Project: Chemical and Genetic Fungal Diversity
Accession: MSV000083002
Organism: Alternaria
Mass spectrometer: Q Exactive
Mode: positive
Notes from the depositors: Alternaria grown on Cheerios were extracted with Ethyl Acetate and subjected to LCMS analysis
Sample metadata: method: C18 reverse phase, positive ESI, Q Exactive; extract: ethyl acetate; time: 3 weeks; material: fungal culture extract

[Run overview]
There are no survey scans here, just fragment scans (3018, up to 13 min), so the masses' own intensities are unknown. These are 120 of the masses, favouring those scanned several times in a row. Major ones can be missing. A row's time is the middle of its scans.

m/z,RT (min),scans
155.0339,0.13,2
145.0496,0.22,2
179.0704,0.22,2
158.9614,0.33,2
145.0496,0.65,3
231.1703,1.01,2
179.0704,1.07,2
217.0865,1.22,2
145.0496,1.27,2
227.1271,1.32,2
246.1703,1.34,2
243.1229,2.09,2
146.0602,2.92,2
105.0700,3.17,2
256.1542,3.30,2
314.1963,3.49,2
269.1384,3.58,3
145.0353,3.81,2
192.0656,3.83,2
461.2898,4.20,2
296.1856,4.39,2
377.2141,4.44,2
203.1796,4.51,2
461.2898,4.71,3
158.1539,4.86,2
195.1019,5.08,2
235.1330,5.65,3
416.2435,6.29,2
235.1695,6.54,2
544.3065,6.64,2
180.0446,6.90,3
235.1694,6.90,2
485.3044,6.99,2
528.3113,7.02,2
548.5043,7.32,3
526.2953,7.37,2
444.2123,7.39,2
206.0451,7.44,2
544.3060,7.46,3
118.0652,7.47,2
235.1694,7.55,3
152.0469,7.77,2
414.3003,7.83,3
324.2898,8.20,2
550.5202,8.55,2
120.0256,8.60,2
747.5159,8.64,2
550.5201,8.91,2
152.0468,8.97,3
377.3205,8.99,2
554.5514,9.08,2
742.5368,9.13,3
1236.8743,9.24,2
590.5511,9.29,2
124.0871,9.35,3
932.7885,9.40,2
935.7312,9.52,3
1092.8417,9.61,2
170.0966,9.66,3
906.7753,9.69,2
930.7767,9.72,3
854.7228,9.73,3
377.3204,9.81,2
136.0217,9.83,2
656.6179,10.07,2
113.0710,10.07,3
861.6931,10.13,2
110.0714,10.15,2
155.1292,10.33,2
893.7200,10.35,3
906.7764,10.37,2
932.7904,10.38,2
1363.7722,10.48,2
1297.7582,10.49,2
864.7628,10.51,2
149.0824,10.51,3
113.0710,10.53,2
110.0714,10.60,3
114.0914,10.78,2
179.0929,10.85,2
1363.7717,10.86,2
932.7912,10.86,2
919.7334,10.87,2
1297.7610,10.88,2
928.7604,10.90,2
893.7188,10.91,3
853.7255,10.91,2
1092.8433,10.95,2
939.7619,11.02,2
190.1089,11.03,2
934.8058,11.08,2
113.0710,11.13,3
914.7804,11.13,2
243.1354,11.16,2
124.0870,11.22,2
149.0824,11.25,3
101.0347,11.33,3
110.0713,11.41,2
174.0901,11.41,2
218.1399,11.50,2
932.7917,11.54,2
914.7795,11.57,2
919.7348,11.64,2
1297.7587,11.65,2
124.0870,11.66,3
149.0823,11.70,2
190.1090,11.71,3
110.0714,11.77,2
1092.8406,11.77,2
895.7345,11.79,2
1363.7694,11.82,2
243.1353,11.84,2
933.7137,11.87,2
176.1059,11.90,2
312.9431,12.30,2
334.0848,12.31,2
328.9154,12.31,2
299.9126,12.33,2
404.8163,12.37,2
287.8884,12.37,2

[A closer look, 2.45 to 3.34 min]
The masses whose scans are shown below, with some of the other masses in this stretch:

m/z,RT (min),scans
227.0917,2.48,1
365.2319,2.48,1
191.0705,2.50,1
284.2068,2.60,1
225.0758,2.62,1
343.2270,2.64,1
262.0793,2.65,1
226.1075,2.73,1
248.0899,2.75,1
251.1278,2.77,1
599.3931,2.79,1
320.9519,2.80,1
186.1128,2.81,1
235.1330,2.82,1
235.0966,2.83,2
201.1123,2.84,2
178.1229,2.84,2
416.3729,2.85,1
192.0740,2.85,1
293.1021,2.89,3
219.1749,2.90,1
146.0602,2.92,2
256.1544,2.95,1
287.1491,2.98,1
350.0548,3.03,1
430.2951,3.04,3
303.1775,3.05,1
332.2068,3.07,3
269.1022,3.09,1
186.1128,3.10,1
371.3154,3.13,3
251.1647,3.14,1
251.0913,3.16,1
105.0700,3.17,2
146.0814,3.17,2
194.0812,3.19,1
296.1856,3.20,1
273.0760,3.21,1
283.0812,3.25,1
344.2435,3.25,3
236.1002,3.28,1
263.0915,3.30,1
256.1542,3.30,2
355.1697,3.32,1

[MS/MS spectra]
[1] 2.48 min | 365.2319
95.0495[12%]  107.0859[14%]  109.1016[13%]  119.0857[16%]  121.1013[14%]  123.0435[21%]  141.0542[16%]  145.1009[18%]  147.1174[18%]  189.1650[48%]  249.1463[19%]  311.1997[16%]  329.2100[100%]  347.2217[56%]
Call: Ion C21H33O5+, likely [M+H]+ of C21H32O5; structure open.
Peaks:
  347.2217 C21H31O4+ (loss of H2O)
  311.1997 C21H27O2+ (loss of 3 H2O)
  147.1174 C11H15+
  145.1009 C11H13+
  141.0542 C7H9O3+
  123.0435 C7H7O2+
  121.1013 C9H13+
  119.0857 C9H11+
  109.1016 C8H13+
  107.0859 C8H11+
  95.0495 C6H7O+

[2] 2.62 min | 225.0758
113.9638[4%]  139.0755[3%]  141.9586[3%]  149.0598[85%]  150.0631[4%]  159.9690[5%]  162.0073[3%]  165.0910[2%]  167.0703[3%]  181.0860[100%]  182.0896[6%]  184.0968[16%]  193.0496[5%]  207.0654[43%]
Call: Ion C11H13O5+, likely [M+H]+ of C11H12O5; structure open.
Peaks:
  207.0654 C11H11O4+ (loss of H2O)
  193.0496 C10H9O4+ (loss of CH4O)
  181.0860 C10H13O3+ (loss of CO2)
  149.0598 C9H9O2+ (loss of C2H4O3)

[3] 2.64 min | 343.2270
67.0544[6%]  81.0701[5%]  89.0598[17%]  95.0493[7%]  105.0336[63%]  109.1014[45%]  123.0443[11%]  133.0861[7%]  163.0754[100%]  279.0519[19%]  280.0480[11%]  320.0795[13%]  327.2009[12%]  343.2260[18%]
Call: The ion is C22H31O3+.
Peaks:
  343.2260 precursor
  163.0754 C10H11O2+ (loss of C12H20O)
  123.0443 C7H7O2+
  109.1014 C8H13+
  105.0336 C7H5O+
  95.0493 C6H7O+
  81.0701 C6H9+
  67.0544 C5H7+

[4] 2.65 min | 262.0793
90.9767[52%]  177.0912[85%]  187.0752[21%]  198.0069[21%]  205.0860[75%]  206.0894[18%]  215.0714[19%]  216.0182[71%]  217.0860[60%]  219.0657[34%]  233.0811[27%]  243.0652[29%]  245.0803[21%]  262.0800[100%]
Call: The ion is C14H13O5+. What was isolated is the M+1 isotope of that ion.

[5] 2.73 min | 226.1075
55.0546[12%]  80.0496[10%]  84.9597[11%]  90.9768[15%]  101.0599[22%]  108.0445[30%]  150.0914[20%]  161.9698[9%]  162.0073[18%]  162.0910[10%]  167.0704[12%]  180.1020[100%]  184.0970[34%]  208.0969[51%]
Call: Ion C11H16NO4+, likely [M+H]+ of C11H15NO4; structure open.
Peaks:
  208.0969 C11H14NO3+ (loss of H2O)
  184.0970 C9H14NO3+ (loss of C2H2O)
  180.1020 C10H14NO2+ (loss of CH2O2)
  167.0704 C9H11O3+ (loss of C2H5NO)
  162.0910 C10H12NO+ (loss of CH2O2 + H2O)
  150.0914 C9H12NO+ (loss of C2H4O3)
  108.0445 C6H6NO+ (loss of C5H10O3)
  101.0599 C5H9O2+ (loss of C6H7NO2)
  80.0496 C5H6N+ (loss of C6H10O4)
  55.0546 C4H7+ (loss of C7H9NO4)
Chance of each structure for C11H15NO4 [M+H]+:
  5-[2-formyl-5-(hydroxymethyl)pyrrol-1-yl]pentanoic acid, O=Cc1ccc(CO)n1CCCCC(=O)O (in silico) (11%)
  something else (89%)

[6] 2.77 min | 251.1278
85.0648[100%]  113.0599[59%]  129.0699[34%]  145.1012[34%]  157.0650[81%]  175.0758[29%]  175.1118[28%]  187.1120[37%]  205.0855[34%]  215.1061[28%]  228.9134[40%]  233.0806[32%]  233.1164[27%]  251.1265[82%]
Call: The ion is C14H19O4+.
Peaks:
  251.1265 precursor
  233.1164 C14H17O3+ (loss of H2O)
  215.1061 C14H15O2+ (loss of 2 H2O)
  205.0855 C12H13O3+ (loss of C2H6O)
  187.1120 C13H15O+ (loss of CH2O2 + H2O)
  175.1118 C12H15O+ (loss of C2H4O3)
  175.0758 C11H11O2+ (loss of C3H8O2)
  157.0650 C11H9O+
  145.1012 C11H13+ (loss of C3H6O4)
  129.0699 C10H9+ (loss of C4H10O4)
  113.0599 C6H9O2+ (loss of C8H10O2)
  85.0648 C5H9O+ (loss of C9H10O3)

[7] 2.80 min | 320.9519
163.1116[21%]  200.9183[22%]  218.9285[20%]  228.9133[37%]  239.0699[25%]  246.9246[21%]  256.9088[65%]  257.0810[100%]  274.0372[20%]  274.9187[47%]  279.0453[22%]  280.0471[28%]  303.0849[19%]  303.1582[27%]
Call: Reads as inorganic or metal-containing ion. This scan alone may not settle the call.

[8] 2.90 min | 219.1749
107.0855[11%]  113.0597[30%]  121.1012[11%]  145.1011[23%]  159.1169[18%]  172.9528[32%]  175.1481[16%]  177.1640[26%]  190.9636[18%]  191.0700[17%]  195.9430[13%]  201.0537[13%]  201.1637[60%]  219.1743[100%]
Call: The ion is C15H23O+.
Peaks:
  219.1743 precursor
  201.1637 C15H21+ (loss of H2O)
  177.1640 C13H21+ (loss of C2H2O)
  175.1481 C13H19+ (loss of C2H4O)
  159.1169 C12H15+ (loss of C3H8O)
  145.1011 C11H13+ (loss of C4H10O)
  121.1012 C9H13+ (loss of C6H10O)
  107.0855 C8H11+ (loss of C7H12O)

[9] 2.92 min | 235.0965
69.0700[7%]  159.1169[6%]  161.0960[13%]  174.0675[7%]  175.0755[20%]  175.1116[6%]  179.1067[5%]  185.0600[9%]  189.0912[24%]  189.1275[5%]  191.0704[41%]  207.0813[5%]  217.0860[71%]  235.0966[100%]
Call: The ion is C13H15O4+.
Peaks:
  235.0966 precursor
  217.0860 C13H13O3+ (loss of H2O)
  191.0704 C11H11O3+ (loss of C2H4O)
  189.0912 C12H13O2+ (loss of CH2O2)
  185.0600 C12H9O2+
  179.1067 C11H15O2+ (loss of C2O2)
  175.0755 C11H11O2+ (loss of C2H4O2)
  161.0960 C11H13O+ (loss of C2H2O3)
  69.0700 C5H9+ (loss of C8H6O4)

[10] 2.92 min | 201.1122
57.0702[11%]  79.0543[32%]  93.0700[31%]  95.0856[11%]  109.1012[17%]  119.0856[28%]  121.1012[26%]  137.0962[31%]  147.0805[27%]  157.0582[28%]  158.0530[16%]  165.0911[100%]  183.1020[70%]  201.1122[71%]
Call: The ion is C10H17O4+.
Peaks:
  201.1122 precursor
  183.1020 C10H15O3+ (loss of H2O)
  165.0911 C10H13O2+ (loss of 2 H2O)
  147.0805 C10H11O+ (loss of 3 H2O)
  137.0962 C9H13O+ (loss of CH2O2 + H2O)
  121.1012 C9H13+ (loss of CH4O4)
  119.0856 C9H11+
  109.1012 C8H13+ (loss of C2H4O4)
  95.0856 C7H11+ (loss of C3H6O4)
  93.0700 C7H9+ (loss of C3H8O4)
  79.0543 C6H7+ (loss of C4H10O4)
  57.0702 C4H9+ (loss of C6H8O4)

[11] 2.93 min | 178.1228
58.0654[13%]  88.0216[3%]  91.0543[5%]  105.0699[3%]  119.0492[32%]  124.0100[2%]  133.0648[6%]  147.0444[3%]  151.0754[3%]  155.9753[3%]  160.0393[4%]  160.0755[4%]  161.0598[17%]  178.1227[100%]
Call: The ion is C11H16NO+.
Peaks:
  178.1227 precursor
  133.0648 C9H9O+ (loss of C2H7N)
  119.0492 C8H7O+ (loss of C3H9N)
  105.0699 C8H9+ (loss of C3H7NO)
  91.0543 C7H7+ (loss of C4H9NO)
  58.0654 C3H8N+ (loss of C8H8O)
Chance of each structure for C11H16NO [M]+:
  (2-formylphenyl)methyl-trimethylazanium, C[N+](C)(C)Cc1ccccc1C=O (25%)
  trimethyl(phenacyl)azanium, C[N+](C)(C)CC(=O)c1ccccc1 (4%)
  (3-formylphenyl)methyl-trimethylazanium, C[N+](C)(C)Cc1cccc(C=O)c1 (3%)
  something else (68%)

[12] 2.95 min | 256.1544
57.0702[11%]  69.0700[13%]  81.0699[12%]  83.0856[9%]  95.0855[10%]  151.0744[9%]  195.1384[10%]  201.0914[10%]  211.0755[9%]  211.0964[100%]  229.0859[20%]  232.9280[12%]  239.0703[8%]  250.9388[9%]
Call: Ion C13H22NO4+, likely [M+NH4]+ of C13H18O4; structure open.
Peaks:
  211.0964 C11H15O4+ (loss of C2H7N)
  195.1384 C12H19O2+ (loss of CH3NO2)
  95.0855 C7H11+ (loss of C6H11NO4)
  83.0856 C6H11+ (loss of C7H11NO4)
  81.0699 C6H9+ (loss of C7H13NO4)
  69.0700 C5H9+ (loss of C8H13NO4)
  57.0702 C4H9+ (loss of C9H13NO4)

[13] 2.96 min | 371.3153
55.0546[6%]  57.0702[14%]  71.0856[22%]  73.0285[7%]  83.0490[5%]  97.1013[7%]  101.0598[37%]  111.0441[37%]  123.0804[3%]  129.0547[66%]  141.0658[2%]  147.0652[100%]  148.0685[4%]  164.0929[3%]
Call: Putatively Di(2-ethylhexyl) adipate (C22H42O4, [M+H]+): CCCCC(CC)COC(=O)CCCCC(=O)OCC(CC)CCCC. (Lipids and lipid-like molecules / Fatty Acyls).
Peaks:
  147.0652 C6H11O4+
  129.0547 C6H9O3+
  111.0441 C6H7O2+
  101.0598 C5H9O2+
  71.0856 C5H11+
  57.0702 C4H9+ from *CCCC
  55.0546 C4H7+

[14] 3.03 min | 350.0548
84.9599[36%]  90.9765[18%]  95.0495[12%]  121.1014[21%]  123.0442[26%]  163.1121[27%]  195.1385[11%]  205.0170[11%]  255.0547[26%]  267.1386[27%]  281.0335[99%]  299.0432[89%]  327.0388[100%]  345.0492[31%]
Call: Fragments with one fitting formula: 123.0442 C7H7O2+, 121.1014 C9H13+, 95.0495 C6H7O+.

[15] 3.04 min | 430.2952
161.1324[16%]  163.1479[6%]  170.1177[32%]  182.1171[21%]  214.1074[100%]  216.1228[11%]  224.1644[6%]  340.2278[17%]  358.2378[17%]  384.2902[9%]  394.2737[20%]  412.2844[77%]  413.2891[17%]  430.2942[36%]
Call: Level 3: C26H39NO4 | [M+H]+ | O1C(C)C1(C)C1C=CC2CC(C)CC(C)C2C1C(=O)c1c(O)c(C(C)CC)n(C)c1O or isomer.
Peaks:
  430.2942 precursor
  412.2844 C26H38NO3+ (loss of H2O)
  394.2737 C26H36NO2+ (loss of 2 H2O)
  384.2902 C25H38NO2+ (loss of CH2O2)
  358.2378 C22H32NO3+ (loss of C4H8O)
  340.2278 C22H30NO2+ (loss of C4H10O2)
  224.1644 C13H22NO2+
  214.1074 C10H16NO4+
  182.1171 C10H16NO2+
  170.1177 C9H16NO2+
  163.1479 C12H19+
  161.1324 C12H17+

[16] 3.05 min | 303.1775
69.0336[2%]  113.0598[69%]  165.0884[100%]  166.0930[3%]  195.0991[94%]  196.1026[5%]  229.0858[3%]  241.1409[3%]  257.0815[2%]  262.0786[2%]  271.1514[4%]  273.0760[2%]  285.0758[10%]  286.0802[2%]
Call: The ion is C11H23N6O4+.
Peaks:
  165.0884 C6H9N6+
  113.0598 C6H9O2+ (loss of C5H14N6O2)

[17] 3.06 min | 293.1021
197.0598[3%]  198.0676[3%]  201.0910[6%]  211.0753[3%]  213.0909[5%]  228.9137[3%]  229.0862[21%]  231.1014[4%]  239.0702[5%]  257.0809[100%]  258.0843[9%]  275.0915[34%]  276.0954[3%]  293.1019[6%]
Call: [M+H]+ of Altenuene (C15H16O6); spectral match. COc1cc(O)c2c(c1)C1=CC(O)C(O)CC1(C)OC2=O. (Benzopyrans).
Peaks:
  293.1019 precursor
  275.0915 C15H15O5+ (loss of H2O)
  257.0809 C15H13O4+ (loss of 2 H2O)
  239.0702 C15H11O3+ (loss of 3 H2O)
  231.1014 C14H15O3+ (loss of CH2O3)
  229.0862 C14H13O3+ (loss of CH2O2 + H2O)
  213.0909 C14H13O2+ (loss of CH4O4)
  211.0753 C14H11O2+
  201.0910 C13H13O2+ (loss of C2H4O4)
  197.0598 C13H9O2+

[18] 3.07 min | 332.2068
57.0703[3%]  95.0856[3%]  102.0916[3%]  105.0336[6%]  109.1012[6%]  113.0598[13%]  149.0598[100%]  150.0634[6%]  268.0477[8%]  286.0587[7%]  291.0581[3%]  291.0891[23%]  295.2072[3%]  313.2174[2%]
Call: The ion is C16H30NO6+. This ion alone may not settle the call.
Peaks:
  149.0598 C9H9O2+
  113.0598 C6H9O2+
  109.1012 C8H13+
  105.0336 C7H5O+

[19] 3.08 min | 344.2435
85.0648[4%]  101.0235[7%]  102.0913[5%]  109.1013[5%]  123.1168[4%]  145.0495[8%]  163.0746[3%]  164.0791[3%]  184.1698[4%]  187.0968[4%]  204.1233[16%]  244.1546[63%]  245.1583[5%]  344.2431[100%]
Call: Ion C18H34NO5+, likely [M+H]+ of C18H33NO5; structure open. Class: Fatty Acyls.
Peaks:
  344.2431 precursor
  244.1546 C12H22NO4+ (loss of C6H12O)
  204.1233 C9H18NO4+ (loss of C9H16O)
  187.0968 C9H15O4+ (loss of C9H19NO)
  184.1698 C11H22NO+ (loss of C7H12O4)
  163.0746 C10H11O2+
  145.0495 C6H9O4+ (loss of C12H25NO)
  123.1168 C9H15+
  109.1013 C8H13+
  102.0913 C5H12NO+
  101.0235 C4H5O3+
  85.0648 C5H9O+
Chance of each structure for C18H33NO5 [M+H]+:
  CC(C)OC(=O)CCC(=O)OCCN1C(C)(C)CC(O)CC1(C)C (in silico) (8%)
  COC(C)C(=O)CCC(=O)OCCN1C(C)(C)CC(O)CC1(C)C (6%)
  CCCOC(=O)CCC(=O)OCCN1C(C)(C)CC(O)CC1(C)C (in silico) (4%)
  something else (82%)

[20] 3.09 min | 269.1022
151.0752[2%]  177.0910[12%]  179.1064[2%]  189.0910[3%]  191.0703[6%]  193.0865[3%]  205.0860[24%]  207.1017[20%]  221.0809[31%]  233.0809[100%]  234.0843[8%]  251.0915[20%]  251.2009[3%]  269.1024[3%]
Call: Ion C13H17O6+, likely [M+H]+ of C13H16O6; structure open.
Peaks:
  269.1024 precursor
  251.0915 C13H15O5+ (loss of H2O)
  233.0809 C13H13O4+ (loss of 2 H2O)
  221.0809 C12H13O4+ (loss of CH4O2)
  207.1017 C12H15O3+ (loss of CH2O3)
  205.0860 C12H13O3+ (loss of CH2O2 + H2O)
  191.0703 C11H11O3+ (loss of C2H6O3)
  177.0910 C11H13O2+ (loss of C2H4O4)

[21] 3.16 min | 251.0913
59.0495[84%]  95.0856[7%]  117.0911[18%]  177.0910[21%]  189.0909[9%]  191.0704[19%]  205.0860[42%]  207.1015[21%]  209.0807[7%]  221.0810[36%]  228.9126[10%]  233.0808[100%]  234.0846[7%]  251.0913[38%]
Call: Appears at about the same time as scan 20, and together they fit one molecule, C13H16O6, as [M+H]+ there and [M+H-H2O]+ here. Going by this scan only: [M+H]+ of C13H14O5: Citrinin, CC1=C2C(=COC(C)C2C)C(=O)C(C(=O)O)=C1O.
Peaks:
  251.0913 precursor
  233.0808 C13H13O4+ (loss of H2O)
  221.0810 C12H13O4+ (loss of CH2O)
  209.0807 C11H13O4+ (loss of C2H2O)
  207.1015 C12H15O3+ (loss of CO2)
  205.0860 C12H13O3+ (loss of CH2O2)
  191.0704 C11H11O3+ (loss of C2H4O2)
  189.0909 C12H13O2+ (loss of CH2O3)
  177.0910 C11H13O2+ (loss of C2H2O3)
  95.0856 C7H11+ (loss of C6H4O5)
  59.0495 C3H7O+ (loss of C10H8O4)
Chance of each structure for C13H14O5 [M+H]+:
  Citrinin, CC1=C2C(=COC(C)C2C)C(=O)C(C(=O)O)=C1O (100%)
  something else (0%)

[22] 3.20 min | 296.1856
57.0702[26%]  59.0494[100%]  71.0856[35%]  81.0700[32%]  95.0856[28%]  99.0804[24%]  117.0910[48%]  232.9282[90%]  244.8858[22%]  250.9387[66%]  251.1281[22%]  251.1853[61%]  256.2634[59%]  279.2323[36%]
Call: The ion is C16H26NO4+.
Peaks:
  251.1281 C14H19O4+ (loss of C2H7N)
  117.0910 C6H13O2+ (loss of C10H13NO2)
  99.0804 C6H11O+ (loss of C10H15NO3)
  95.0856 C7H11+
  81.0700 C6H9+
  71.0856 C5H11+
  59.0494 C3H7O+
  57.0702 C4H9+

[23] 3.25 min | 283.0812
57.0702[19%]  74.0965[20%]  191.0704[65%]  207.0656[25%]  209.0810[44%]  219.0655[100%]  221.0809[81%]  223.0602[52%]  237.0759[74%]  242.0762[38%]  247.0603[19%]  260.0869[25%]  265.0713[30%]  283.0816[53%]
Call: Ion C13H15O7+, likely [M+H]+ of C13H14O7; structure open.
Peaks:
  283.0816 precursor
  265.0713 C13H13O6+ (loss of H2O)
  247.0603 C13H11O5+ (loss of 2 H2O)
  237.0759 C12H13O5+ (loss of CH2O2)
  223.0602 C11H11O5+ (loss of C2H4O2)
  221.0809 C12H13O4+ (loss of CH2O3)
  219.0655 C12H11O4+ (loss of CH2O2 + H2O)
  209.0810 C11H13O4+ (loss of C2H2O3)
  207.0656 C11H11O4+ (loss of C2H4O3)
  191.0704 C11H11O3+ (loss of C2H4O4)
  57.0702 C4H9+

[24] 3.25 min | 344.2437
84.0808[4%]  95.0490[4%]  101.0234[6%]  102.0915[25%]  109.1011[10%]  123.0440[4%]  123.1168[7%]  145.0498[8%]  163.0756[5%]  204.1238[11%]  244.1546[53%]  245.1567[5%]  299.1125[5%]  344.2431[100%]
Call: Ion C18H34NO5+, likely [M+H]+ of C18H33NO5; structure open. Class: Fatty Acyls.
Peaks:
  344.2431 precursor
  244.1546 C12H22NO4+ (loss of C6H12O)
  204.1238 C9H18NO4+ (loss of C9H16O)
  163.0756 C10H11O2+
  145.0498 C6H9O4+ (loss of C12H25NO)
  123.1168 C9H15+
  123.0440 C7H7O2+
  109.1011 C8H13+
  102.0915 C5H12NO+
  101.0234 C4H5O3+
  95.0490 C6H7O+
  84.0808 C5H10N+
Chance of each structure for C18H33NO5 [M+H]+:
  CC(C)OC(=O)CCC(=O)OCCN1C(C)(C)CC(O)CC1(C)C (in silico) (8%)
  COC(C)C(=O)CCC(=O)OCCN1C(C)(C)CC(O)CC1(C)C (6%)
  CCCOC(=O)CCC(=O)OCCN1C(C)(C)CC(O)CC1(C)C (in silico) (4%)
  something else (82%)

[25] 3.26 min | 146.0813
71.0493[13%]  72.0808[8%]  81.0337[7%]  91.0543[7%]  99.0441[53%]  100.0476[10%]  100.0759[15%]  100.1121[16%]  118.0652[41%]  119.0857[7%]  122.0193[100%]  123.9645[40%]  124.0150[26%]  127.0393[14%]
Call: Ion C6H12NO3+, likely [M+H]+ of C6H11NO3; structure open. Much of the strong signal is not assigned to this ion.

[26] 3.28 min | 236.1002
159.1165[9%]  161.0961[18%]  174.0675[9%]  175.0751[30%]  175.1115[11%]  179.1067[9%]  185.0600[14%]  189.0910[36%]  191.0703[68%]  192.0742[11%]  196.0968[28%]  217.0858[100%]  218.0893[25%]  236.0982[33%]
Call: Ion C13H15O4+, likely [M+H]+ of C13H14O4; structure open. What was isolated is the M+1 isotope of that ion.

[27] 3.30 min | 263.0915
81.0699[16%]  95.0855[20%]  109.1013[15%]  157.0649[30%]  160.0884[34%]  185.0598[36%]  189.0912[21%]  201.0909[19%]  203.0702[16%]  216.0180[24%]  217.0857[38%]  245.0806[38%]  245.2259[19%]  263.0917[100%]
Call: The ion is C14H15O5+.
Peaks:
  263.0917 precursor
  245.0806 C14H13O4+ (loss of H2O)
  217.0857 C13H13O3+ (loss of CH2O2)
  203.0702 C12H11O3+ (loss of C2H4O2)
  201.0909 C13H13O2+ (loss of CH2O3)
  189.0912 C12H13O2+ (loss of C2H2O3)
  185.0598 C12H9O2+ (loss of C2H6O3)
  160.0884 C11H12O+•
  157.0649 C11H9O+ (loss of C3H6O4)
  95.0855 C7H11+ (loss of C7H4O5)
  81.0699 C6H9+ (loss of C8H6O5)

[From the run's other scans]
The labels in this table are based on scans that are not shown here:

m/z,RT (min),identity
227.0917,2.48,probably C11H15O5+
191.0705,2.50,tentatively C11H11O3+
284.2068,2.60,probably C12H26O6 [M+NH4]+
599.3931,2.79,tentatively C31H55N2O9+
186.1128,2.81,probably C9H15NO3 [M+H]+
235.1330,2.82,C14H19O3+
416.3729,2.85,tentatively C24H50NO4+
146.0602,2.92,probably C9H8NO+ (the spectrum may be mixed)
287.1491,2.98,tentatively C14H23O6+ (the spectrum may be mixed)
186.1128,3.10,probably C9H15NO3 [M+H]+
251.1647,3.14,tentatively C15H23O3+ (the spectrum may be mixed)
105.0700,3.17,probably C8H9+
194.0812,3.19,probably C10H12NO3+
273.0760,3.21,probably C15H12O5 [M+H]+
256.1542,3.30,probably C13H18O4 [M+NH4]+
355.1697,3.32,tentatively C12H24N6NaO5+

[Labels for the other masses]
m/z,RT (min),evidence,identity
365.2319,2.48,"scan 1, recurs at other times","probably C21H32O5 [M+H]+ (perhaps background, or a peak's tail)"
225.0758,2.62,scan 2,probably C11H12O5 [M+H]+
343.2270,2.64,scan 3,C22H31O3+
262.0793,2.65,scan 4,perhaps an isotope peak of C14H13O5+
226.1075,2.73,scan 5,probably C11H15NO4 [M+H]+
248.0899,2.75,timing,probably [M+Na]+ of the molecule that gives 226.1075 (C11H15NO4)
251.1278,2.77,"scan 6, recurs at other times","C14H19O4+ (perhaps background, or a peak's tail)"
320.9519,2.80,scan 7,probably an inorganic or metal-containing ion
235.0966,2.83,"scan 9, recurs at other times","C13H15O4+ (perhaps background, or a peak's tail)"
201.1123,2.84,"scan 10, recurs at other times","C10H17O4+ (perhaps background, or a peak's tail)"
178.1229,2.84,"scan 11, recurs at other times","C11H16NO+ (perhaps background, or a peak's tail)"
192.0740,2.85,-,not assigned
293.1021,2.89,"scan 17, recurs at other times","putatively Altenuene, C15H16O6 [M+H]+ (perhaps background, or a peak's tail)"
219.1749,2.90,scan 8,C15H23O+
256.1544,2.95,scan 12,probably C13H18O4 [M+NH4]+
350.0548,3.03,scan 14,not assigned
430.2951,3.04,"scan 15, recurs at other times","tentatively CCC(C)c1c(O)c(C(=O)C2C3C(C)CC(C)CC3C=CC2C2(C)OC2C)c(O)n1C or an isomer, C26H39NO4 [M+H]+ (perhaps background, or a peak's tail)"
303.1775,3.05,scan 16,C11H23N6O4+
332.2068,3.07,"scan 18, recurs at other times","probably C16H30NO6+ (perhaps background, or a peak's tail)"
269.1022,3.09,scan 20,probably C13H16O6 [M+H]+
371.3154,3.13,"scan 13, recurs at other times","putatively Di(2-ethylhexyl) adipate, C22H42O4 [M+H]+, usually a lab contaminant (perhaps background, or a peak's tail)"
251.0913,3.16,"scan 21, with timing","Citrinin, C13H14O5 [M+H]+, though it may just be [M+H-H2O]+ of the molecule that gives 269.1022 (C13H16O6)"
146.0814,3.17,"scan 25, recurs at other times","probably C6H11NO3 [M+H]+ (the spectrum may be mixed) (perhaps background, or a peak's tail)"
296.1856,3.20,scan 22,C16H26NO4+
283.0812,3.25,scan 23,probably C13H14O7 [M+H]+
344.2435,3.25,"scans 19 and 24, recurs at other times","probably C18H33NO5 [M+H]+ (perhaps background, or a peak's tail)"
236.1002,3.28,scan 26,perhaps an isotope peak of C13H15O4+
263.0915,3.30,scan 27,C14H15O5+

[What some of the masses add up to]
- At 2.73 min, 2 masses probably come from one molecule, C11H15NO4: 226.1075 [M+H]+ and 248.0899 [M+Na]+.